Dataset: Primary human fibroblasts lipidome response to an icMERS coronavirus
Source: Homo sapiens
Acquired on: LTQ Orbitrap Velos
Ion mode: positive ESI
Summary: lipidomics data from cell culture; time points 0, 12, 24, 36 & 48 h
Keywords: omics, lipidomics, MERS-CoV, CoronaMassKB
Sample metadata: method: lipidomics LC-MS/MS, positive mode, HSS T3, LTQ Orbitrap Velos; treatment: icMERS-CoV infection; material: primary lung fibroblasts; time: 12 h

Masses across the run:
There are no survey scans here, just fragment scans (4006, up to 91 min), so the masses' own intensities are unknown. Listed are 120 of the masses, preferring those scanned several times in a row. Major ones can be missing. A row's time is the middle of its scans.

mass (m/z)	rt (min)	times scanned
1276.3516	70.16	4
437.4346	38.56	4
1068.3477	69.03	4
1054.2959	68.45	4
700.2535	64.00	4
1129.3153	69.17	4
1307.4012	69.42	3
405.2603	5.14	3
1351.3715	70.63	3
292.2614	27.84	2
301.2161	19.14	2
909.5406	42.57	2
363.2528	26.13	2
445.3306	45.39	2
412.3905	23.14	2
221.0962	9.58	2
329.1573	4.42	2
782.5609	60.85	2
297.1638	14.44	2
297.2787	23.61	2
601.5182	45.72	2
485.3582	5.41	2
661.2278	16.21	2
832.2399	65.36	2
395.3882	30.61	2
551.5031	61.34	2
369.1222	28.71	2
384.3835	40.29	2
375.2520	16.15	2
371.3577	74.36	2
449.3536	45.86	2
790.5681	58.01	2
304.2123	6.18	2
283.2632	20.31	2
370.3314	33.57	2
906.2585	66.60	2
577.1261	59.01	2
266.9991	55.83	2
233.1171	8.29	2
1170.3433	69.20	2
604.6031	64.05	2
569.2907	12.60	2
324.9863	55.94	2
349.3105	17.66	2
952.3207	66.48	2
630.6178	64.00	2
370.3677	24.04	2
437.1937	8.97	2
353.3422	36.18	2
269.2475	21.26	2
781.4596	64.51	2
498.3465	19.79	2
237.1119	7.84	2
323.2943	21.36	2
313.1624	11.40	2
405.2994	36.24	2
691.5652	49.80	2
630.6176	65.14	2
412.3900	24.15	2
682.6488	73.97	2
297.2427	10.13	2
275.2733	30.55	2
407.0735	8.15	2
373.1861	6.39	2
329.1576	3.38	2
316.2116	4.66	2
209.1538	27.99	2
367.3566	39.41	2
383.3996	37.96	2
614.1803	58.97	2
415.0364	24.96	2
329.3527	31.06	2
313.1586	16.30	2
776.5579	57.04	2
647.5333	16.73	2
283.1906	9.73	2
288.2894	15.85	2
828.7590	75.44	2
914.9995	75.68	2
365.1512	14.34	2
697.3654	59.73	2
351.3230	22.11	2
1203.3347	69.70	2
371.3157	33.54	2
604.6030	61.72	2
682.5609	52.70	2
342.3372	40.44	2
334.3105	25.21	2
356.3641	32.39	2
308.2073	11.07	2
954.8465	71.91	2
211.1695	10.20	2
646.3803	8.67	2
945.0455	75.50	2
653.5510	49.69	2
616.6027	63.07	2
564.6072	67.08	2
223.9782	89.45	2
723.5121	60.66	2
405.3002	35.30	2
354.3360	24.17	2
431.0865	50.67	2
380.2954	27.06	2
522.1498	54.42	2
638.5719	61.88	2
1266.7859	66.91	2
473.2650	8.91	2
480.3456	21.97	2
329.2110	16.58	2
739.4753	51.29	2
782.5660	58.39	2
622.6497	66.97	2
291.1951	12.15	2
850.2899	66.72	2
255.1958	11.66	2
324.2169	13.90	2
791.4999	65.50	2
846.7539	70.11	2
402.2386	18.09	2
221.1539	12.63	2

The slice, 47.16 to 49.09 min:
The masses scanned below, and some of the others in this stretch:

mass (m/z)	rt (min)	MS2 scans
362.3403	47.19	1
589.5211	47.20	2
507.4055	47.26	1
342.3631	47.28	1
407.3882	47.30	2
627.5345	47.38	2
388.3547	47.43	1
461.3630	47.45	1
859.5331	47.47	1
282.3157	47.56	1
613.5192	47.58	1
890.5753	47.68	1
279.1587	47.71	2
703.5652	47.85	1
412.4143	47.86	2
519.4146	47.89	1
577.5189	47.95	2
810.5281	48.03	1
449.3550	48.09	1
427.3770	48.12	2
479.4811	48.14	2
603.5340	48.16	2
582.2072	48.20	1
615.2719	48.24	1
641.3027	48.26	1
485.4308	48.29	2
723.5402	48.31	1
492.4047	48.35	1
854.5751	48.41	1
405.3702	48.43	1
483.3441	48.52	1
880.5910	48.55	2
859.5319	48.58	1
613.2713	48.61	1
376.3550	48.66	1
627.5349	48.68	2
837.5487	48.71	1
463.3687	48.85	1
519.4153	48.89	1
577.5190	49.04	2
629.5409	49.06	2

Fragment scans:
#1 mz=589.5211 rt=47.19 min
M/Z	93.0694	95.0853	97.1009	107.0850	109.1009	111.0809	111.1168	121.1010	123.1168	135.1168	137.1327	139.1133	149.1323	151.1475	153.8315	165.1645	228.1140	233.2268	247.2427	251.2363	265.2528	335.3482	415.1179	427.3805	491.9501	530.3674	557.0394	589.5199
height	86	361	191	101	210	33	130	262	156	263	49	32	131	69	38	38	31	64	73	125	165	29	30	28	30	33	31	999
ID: Likely formula C38H70O5 ([M+H-H2O]+, ion C38H69O4+). (p = 0.92). Class: Glycerolipids.
Peak formulas, by exact mass: m/z 93.0694 C7H9+; m/z 95.0853 C7H11+; m/z 97.1009 C7H13+; m/z 107.0850 C8H11+; m/z 109.1009 C8H13+; m/z 111.0809 C7H11O+; m/z 111.1168 C8H15+; m/z 121.1010 C9H13+; m/z 123.1168 C9H15+; m/z 135.1168 C10H15+; m/z 137.1327 C10H17+; m/z 149.1323 C11H17+; m/z 151.1475 C11H19+; m/z 165.1645 C12H21+; m/z 233.2268 C17H29+; m/z 247.2427 C18H31+; m/z 251.2363 C17H31O+; m/z 265.2528 C18H33O+; m/z 589.5199 C38H69O4+ precursor

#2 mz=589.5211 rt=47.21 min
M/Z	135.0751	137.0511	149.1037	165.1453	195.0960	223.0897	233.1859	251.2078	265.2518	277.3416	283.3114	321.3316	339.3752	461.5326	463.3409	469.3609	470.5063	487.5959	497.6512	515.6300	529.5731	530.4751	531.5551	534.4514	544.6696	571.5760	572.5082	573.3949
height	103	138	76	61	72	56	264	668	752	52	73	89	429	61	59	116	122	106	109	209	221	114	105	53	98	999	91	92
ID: The ion is C38H69O4+. A better scan would help confirm this.

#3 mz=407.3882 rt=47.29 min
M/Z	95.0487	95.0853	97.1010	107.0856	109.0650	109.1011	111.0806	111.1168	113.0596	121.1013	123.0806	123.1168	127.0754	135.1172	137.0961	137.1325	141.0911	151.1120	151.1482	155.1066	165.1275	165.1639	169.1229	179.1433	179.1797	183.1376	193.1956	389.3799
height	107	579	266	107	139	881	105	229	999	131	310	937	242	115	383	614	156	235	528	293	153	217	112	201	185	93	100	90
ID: The ion is C27H51O2+. (p = 0.94).
Peak formulas, by exact mass: m/z 95.0487 C6H7O+; m/z 95.0853 C7H11+; m/z 97.1010 C7H13+; m/z 107.0856 C8H11+; m/z 109.0650 C7H9O+; m/z 109.1011 C8H13+; m/z 111.0806 C7H11O+; m/z 111.1168 C8H15+; m/z 113.0596 C6H9O2+; m/z 121.1013 C9H13+; m/z 123.0806 C8H11O+; m/z 123.1168 C9H15+; m/z 127.0754 C7H11O2+; m/z 135.1172 C10H15+; m/z 137.0961 C9H13O+; m/z 137.1325 C10H17+; m/z 141.0911 C8H13O2+; m/z 151.1120 C10H15O+; m/z 151.1482 C11H19+; m/z 155.1066 C9H15O2+; m/z 165.1275 C11H17O+; m/z 165.1639 C12H21+; m/z 169.1229 C10H17O2+; m/z 179.1433 C12H19O+; m/z 179.1797 C13H23+; m/z 183.1376 C11H19O2+; m/z 193.1956 C14H25+

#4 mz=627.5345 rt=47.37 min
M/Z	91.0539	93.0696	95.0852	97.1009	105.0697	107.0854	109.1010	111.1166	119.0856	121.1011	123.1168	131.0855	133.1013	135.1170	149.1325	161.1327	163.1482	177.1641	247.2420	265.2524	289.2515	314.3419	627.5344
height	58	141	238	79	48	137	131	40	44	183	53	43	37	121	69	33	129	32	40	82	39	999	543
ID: Ion formula probably C41H71O4+. (p = 0.82).
Peak formulas, by exact mass: m/z 91.0539 C7H7+; m/z 93.0696 C7H9+; m/z 95.0852 C7H11+; m/z 97.1009 C7H13+; m/z 105.0697 C8H9+; m/z 107.0854 C8H11+; m/z 109.1010 C8H13+; m/z 111.1166 C8H15+; m/z 119.0856 C9H11+; m/z 121.1011 C9H13+; m/z 123.1168 C9H15+; m/z 131.0855 C10H11+; m/z 135.1170 C10H15+; m/z 149.1325 C11H17+; m/z 163.1482 C12H19+; m/z 247.2420 C18H31+; m/z 265.2524 C18H33O+; m/z 627.5344 C41H71O4+ precursor

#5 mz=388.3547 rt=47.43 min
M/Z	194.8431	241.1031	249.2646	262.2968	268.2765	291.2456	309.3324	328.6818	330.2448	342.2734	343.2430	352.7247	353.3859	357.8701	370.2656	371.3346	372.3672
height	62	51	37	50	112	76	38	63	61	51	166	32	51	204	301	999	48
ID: Ion formula probably C24H47NNaO+. This ion alone may not settle the call. Some main peaks are unassigned, so the spectrum may be mixed.

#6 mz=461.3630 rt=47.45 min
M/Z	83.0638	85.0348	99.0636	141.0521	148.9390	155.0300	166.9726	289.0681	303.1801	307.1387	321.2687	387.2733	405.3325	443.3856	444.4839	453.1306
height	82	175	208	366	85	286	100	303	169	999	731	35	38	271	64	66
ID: Ion formula probably C29H49O4+. This ion alone may not settle the call. Some main peaks are unassigned, so the spectrum may be mixed.

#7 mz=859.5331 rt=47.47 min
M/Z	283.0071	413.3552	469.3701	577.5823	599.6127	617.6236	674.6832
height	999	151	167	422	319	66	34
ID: Ion formula probably C43H81NaO13P+. A better scan would help confirm this. (p = 0.71)

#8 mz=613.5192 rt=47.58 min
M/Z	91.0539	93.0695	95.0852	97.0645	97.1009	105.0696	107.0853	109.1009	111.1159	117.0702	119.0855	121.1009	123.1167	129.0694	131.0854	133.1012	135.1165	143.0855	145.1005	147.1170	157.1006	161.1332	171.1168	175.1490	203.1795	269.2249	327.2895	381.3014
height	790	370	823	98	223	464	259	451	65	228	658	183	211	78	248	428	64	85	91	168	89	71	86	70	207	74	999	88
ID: Ion formula probably C40H69O4+.
Peak formulas, by exact mass: m/z 91.0539 C7H7+; m/z 93.0695 C7H9+; m/z 95.0852 C7H11+; m/z 97.0645 C6H9O+; m/z 97.1009 C7H13+; m/z 105.0696 C8H9+; m/z 107.0853 C8H11+; m/z 109.1009 C8H13+; m/z 111.1159 C8H15+; m/z 117.0702 C9H9+; m/z 119.0855 C9H11+; m/z 121.1009 C9H13+; m/z 123.1167 C9H15+; m/z 129.0694 C10H9+; m/z 131.0854 C10H11+; m/z 133.1012 C10H13+; m/z 135.1165 C10H15+; m/z 143.0855 C11H11+; m/z 145.1005 C11H13+; m/z 147.1170 C11H15+; m/z 157.1006 C12H13+; m/z 161.1332 C12H17+; m/z 171.1168 C13H15+; m/z 175.1490 C13H19+; m/z 203.1795 C15H23+; m/z 327.2895 C20H39O3+; m/z 381.3014 C23H41O4+

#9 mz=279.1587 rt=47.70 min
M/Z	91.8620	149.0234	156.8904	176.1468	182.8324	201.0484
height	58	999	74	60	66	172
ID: Likely formula C16H22O4 ([M+H]+, ion C16H23O4+). (p = 0.92). Class: Benzene and substituted derivatives.
Peak formulas, by exact mass: m/z 149.0234 C8H5O3+

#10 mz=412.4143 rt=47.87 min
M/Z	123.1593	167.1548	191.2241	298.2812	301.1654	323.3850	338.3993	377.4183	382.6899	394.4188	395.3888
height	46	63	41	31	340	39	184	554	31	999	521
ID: Ion formula probably C26H54NO2+. Some main peaks are unassigned, so the spectrum may be mixed.

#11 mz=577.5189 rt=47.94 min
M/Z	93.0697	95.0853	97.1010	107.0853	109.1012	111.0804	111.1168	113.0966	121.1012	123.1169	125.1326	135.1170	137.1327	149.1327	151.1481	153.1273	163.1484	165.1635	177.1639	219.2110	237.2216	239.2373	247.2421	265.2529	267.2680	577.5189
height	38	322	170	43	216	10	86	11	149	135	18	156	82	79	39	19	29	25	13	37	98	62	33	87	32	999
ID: The ion is C37H69O4+. (p = 1.00). Class: Glycerolipids.
Peak formulas, by exact mass: m/z 93.0697 C7H9+; m/z 95.0853 C7H11+; m/z 97.1010 C7H13+; m/z 107.0853 C8H11+; m/z 109.1012 C8H13+; m/z 111.1168 C8H15+; m/z 121.1012 C9H13+; m/z 123.1169 C9H15+; m/z 125.1326 C9H17+; m/z 135.1170 C10H15+; m/z 137.1327 C10H17+; m/z 149.1327 C11H17+; m/z 151.1481 C11H19+; m/z 153.1273 C10H17O+; m/z 163.1484 C12H19+; m/z 165.1635 C12H21+; m/z 219.2110 C16H27+; m/z 237.2216 C16H29O+; m/z 239.2373 C16H31O+; m/z 247.2421 C18H31+; m/z 265.2529 C18H33O+; m/z 267.2680 C18H35O+; m/z 577.5189 C37H69O4+ precursor

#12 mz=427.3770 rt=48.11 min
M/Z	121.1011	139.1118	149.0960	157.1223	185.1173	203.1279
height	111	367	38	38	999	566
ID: Likely formula C26H50O4 ([M+H]+, ion C26H51O4+). (p = 0.96). Class: Fatty Acyls.
Peak formulas, by exact mass: m/z 121.1011 C9H13+; m/z 139.1118 C9H15O+; m/z 185.1173 C10H17O3+; m/z 203.1279 C10H19O4+
Candidates for C26H50O4 [M+H]+, with the chance of each: bis (2ethylhexyl) sebacate, CCCCC(CC)COC(=O)CCCCCCCCC(=O)OCC(CC)CCCC: 0.23; Dioctyl sebacate, CCCCCCCCOC(=O)CCCCCCCCC(=O)OCCCCCCCC: 0.09; 10-O-(2-ethylhexyl) 1-O-octyl decanedioate, CCCCCCCCOC(=O)CCCCCCCCC(=O)OCC(CC)CCCC: 0.05; bis(6-methylheptyl) decanedioate, CC(C)CCCCCOC(=O)CCCCCCCCC(=O)OCCCCCC(C)C: 0.04; not listed: 0.59

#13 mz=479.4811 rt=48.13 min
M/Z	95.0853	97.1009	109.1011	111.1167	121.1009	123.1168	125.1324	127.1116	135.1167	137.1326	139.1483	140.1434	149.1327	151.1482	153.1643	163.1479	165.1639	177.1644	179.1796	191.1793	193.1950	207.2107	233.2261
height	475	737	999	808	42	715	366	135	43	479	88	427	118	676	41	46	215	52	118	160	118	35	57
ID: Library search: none. No confident formula. Small ions: 165.1639 C12H21+, 151.1482 C11H19+, 149.1327 C11H17+, 140.1434 C9H18N+, 139.1483 C10H19+, 137.1326 C10H17+, 127.1116 C8H15O+, 125.1324 C9H17+, 123.1168 C9H15+, 111.1167 C8H15+, 109.1011 C8H13+, 97.1009 C7H13+, 95.0853 C7H11+.

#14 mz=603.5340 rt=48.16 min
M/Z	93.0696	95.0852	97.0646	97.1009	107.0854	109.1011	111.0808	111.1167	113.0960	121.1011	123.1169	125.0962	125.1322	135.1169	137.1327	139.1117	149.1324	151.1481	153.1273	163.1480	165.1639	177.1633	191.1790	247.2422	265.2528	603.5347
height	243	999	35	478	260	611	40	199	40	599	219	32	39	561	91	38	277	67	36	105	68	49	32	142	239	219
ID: Likely formula C39H72O5 ([M+H-H2O]+, ion C39H71O4+). (p = 0.96). Class: Glycerolipids.
Peak formulas, by exact mass: m/z 93.0696 C7H9+; m/z 95.0852 C7H11+; m/z 97.1009 C7H13+; m/z 107.0854 C8H11+; m/z 109.1011 C8H13+; m/z 111.1167 C8H15+; m/z 113.0960 C7H13O+; m/z 121.1011 C9H13+; m/z 123.1169 C9H15+; m/z 135.1169 C10H15+; m/z 137.1327 C10H17+; m/z 149.1324 C11H17+; m/z 151.1481 C11H19+; m/z 163.1480 C12H19+; m/z 165.1639 C12H21+; m/z 177.1633 C13H21+; m/z 247.2422 C18H31+; m/z 265.2528 C18H33O+; m/z 603.5347 C39H71O4+ precursor

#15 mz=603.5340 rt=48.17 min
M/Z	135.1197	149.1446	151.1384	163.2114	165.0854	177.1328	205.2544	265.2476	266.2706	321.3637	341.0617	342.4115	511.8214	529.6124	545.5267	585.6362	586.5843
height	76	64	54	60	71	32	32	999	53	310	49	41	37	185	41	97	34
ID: Ion formula probably C39H71O4+. Some main peaks are unassigned, so the spectrum may be mixed.

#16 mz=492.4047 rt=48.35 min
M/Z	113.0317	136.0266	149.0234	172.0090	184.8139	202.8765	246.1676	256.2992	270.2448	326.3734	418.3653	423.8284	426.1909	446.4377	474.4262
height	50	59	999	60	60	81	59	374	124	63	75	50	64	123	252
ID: Ion formula probably C30H54NO4+. A better scan would help confirm this. (p = 0.78).
Peak formulas, by exact mass: m/z 149.0234 C8H5O3+; m/z 256.2992 C17H38N+

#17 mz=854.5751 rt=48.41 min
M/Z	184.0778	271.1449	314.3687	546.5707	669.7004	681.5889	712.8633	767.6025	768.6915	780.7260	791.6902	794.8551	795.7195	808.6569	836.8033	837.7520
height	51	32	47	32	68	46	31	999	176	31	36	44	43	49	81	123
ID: Ion formula probably C43H85NO13P+. This ion alone may not settle the call. Some main peaks are unassigned, so the spectrum may be mixed.

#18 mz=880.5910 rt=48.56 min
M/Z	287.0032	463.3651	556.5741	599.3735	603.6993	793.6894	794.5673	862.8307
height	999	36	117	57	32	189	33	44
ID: Tentatively the lipid PI 36:2 (C45H83O13P, [M+NH4]+). (p = 0.58)

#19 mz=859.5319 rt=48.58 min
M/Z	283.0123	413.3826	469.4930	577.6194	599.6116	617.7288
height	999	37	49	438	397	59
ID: Likely formula C43H81O13P ([M+Na]+, ion C43H81NaO13P+). (p = 0.86) Class: Glycerophospholipids. A better scan would help confirm this.

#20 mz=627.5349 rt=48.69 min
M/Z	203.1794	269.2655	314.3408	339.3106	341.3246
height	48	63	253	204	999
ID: Ion formula probably C41H71O4+. A better scan would help confirm this. Some main peaks are unassigned, so the spectrum may be mixed.

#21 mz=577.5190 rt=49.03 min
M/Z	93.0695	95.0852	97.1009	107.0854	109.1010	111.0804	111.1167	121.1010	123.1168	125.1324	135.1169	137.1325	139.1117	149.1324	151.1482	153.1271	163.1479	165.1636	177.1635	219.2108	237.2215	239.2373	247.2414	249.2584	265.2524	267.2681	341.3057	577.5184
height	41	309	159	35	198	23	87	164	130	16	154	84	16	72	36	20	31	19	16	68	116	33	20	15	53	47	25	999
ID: The ion is C37H69O4+. (p = 1.00). Class: Glycerolipids.
Peak formulas, by exact mass: m/z 93.0695 C7H9+; m/z 95.0852 C7H11+; m/z 97.1009 C7H13+; m/z 107.0854 C8H11+; m/z 109.1010 C8H13+; m/z 111.0804 C7H11O+; m/z 111.1167 C8H15+; m/z 121.1010 C9H13+; m/z 123.1168 C9H15+; m/z 125.1324 C9H17+; m/z 135.1169 C10H15+; m/z 137.1325 C10H17+; m/z 139.1117 C9H15O+; m/z 149.1324 C11H17+; m/z 151.1482 C11H19+; m/z 153.1271 C10H17O+; m/z 163.1479 C12H19+; m/z 165.1636 C12H21+; m/z 177.1635 C13H21+; m/z 219.2108 C16H27+; m/z 237.2215 C16H29O+; m/z 239.2373 C16H31O+; m/z 247.2414 C18H31+; m/z 249.2584 C18H33+; m/z 265.2524 C18H33O+; m/z 267.2681 C18H35O+; m/z 341.3057 C21H41O3+; m/z 577.5184 C37H69O4+ precursor

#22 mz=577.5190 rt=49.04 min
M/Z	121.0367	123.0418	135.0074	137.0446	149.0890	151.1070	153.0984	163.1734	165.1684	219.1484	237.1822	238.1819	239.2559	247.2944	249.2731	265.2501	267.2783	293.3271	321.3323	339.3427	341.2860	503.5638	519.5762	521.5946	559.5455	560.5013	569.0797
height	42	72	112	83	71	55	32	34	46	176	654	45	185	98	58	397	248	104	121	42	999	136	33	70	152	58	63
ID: The ion is C37H69O4+. A better scan would help confirm this.

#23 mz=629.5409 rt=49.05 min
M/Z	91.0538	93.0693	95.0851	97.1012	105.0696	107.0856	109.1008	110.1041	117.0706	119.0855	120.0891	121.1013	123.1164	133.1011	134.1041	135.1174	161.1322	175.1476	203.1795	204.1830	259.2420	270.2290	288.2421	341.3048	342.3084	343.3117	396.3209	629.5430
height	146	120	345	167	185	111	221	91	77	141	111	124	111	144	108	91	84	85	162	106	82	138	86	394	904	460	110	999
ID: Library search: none. No confident formula. Small ions: 161.1322 C12H17+, 135.1174 C10H15+, 133.1011 C10H13+, 123.1164 C9H15+, 121.1013 C9H13+, 119.0855 C9H11+, 109.1008 C8H13+, 107.0856 C8H11+, 105.0696 C8H9+, 97.1012 C7H13+, 95.0851 C7H11+, 93.0693 C7H9+, 91.0538 C7H7+. Often a marker: 91.0538 (benzyl or tropylium); isomers are possible.

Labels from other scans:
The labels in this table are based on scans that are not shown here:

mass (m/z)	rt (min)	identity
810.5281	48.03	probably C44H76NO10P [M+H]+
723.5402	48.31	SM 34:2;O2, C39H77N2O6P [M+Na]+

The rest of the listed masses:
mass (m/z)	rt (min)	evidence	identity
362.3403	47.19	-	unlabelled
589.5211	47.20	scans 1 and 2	probably C38H70O5 [M+H-H2O]+
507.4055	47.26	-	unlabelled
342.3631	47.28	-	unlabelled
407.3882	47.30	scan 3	C27H51O2+
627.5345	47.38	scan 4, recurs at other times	tentatively C41H71O4+ (perhaps background, or a peak's tail)
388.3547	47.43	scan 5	tentatively C24H47NNaO+ (the spectrum may be mixed)
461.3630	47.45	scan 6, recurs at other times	tentatively C29H49O4+ (the spectrum may be mixed) (perhaps background, or a peak's tail)
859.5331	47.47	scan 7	tentatively C43H81NaO13P+
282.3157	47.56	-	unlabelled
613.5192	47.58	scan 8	tentatively C40H69O4+
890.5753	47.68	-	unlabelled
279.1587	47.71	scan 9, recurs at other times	probably C16H22O4 [M+H]+ (perhaps background, or a peak's tail)
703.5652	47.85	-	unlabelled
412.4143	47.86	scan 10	tentatively C26H54NO2+ (the spectrum may be mixed)
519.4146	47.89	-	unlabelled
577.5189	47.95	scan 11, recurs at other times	C37H69O4+ (perhaps background, or a peak's tail)
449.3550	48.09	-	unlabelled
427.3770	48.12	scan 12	probably C26H50O4 [M+H]+
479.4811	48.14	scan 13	unlabelled
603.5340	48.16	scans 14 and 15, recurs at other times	probably C39H72O5 [M+H-H2O]+ (perhaps background, or a peak's tail)
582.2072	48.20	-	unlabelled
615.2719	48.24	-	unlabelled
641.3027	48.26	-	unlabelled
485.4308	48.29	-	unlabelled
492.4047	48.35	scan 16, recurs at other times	tentatively C30H54NO4+ (perhaps background, or a peak's tail)
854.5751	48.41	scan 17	tentatively C43H85NO13P+ (the spectrum may be mixed)
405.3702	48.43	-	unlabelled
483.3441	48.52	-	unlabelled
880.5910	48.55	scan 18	tentatively PI 36:2, C45H83O13P [M+NH4]+
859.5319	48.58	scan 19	probably C43H81O13P [M+Na]+
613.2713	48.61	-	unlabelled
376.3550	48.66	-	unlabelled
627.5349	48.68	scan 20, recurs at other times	tentatively C41H71O4+ (the spectrum may be mixed) (perhaps background, or a peak's tail)
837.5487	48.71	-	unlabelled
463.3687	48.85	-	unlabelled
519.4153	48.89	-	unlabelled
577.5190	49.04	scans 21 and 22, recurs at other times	C37H69O4+ (perhaps background, or a peak's tail)
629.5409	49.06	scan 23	unlabelled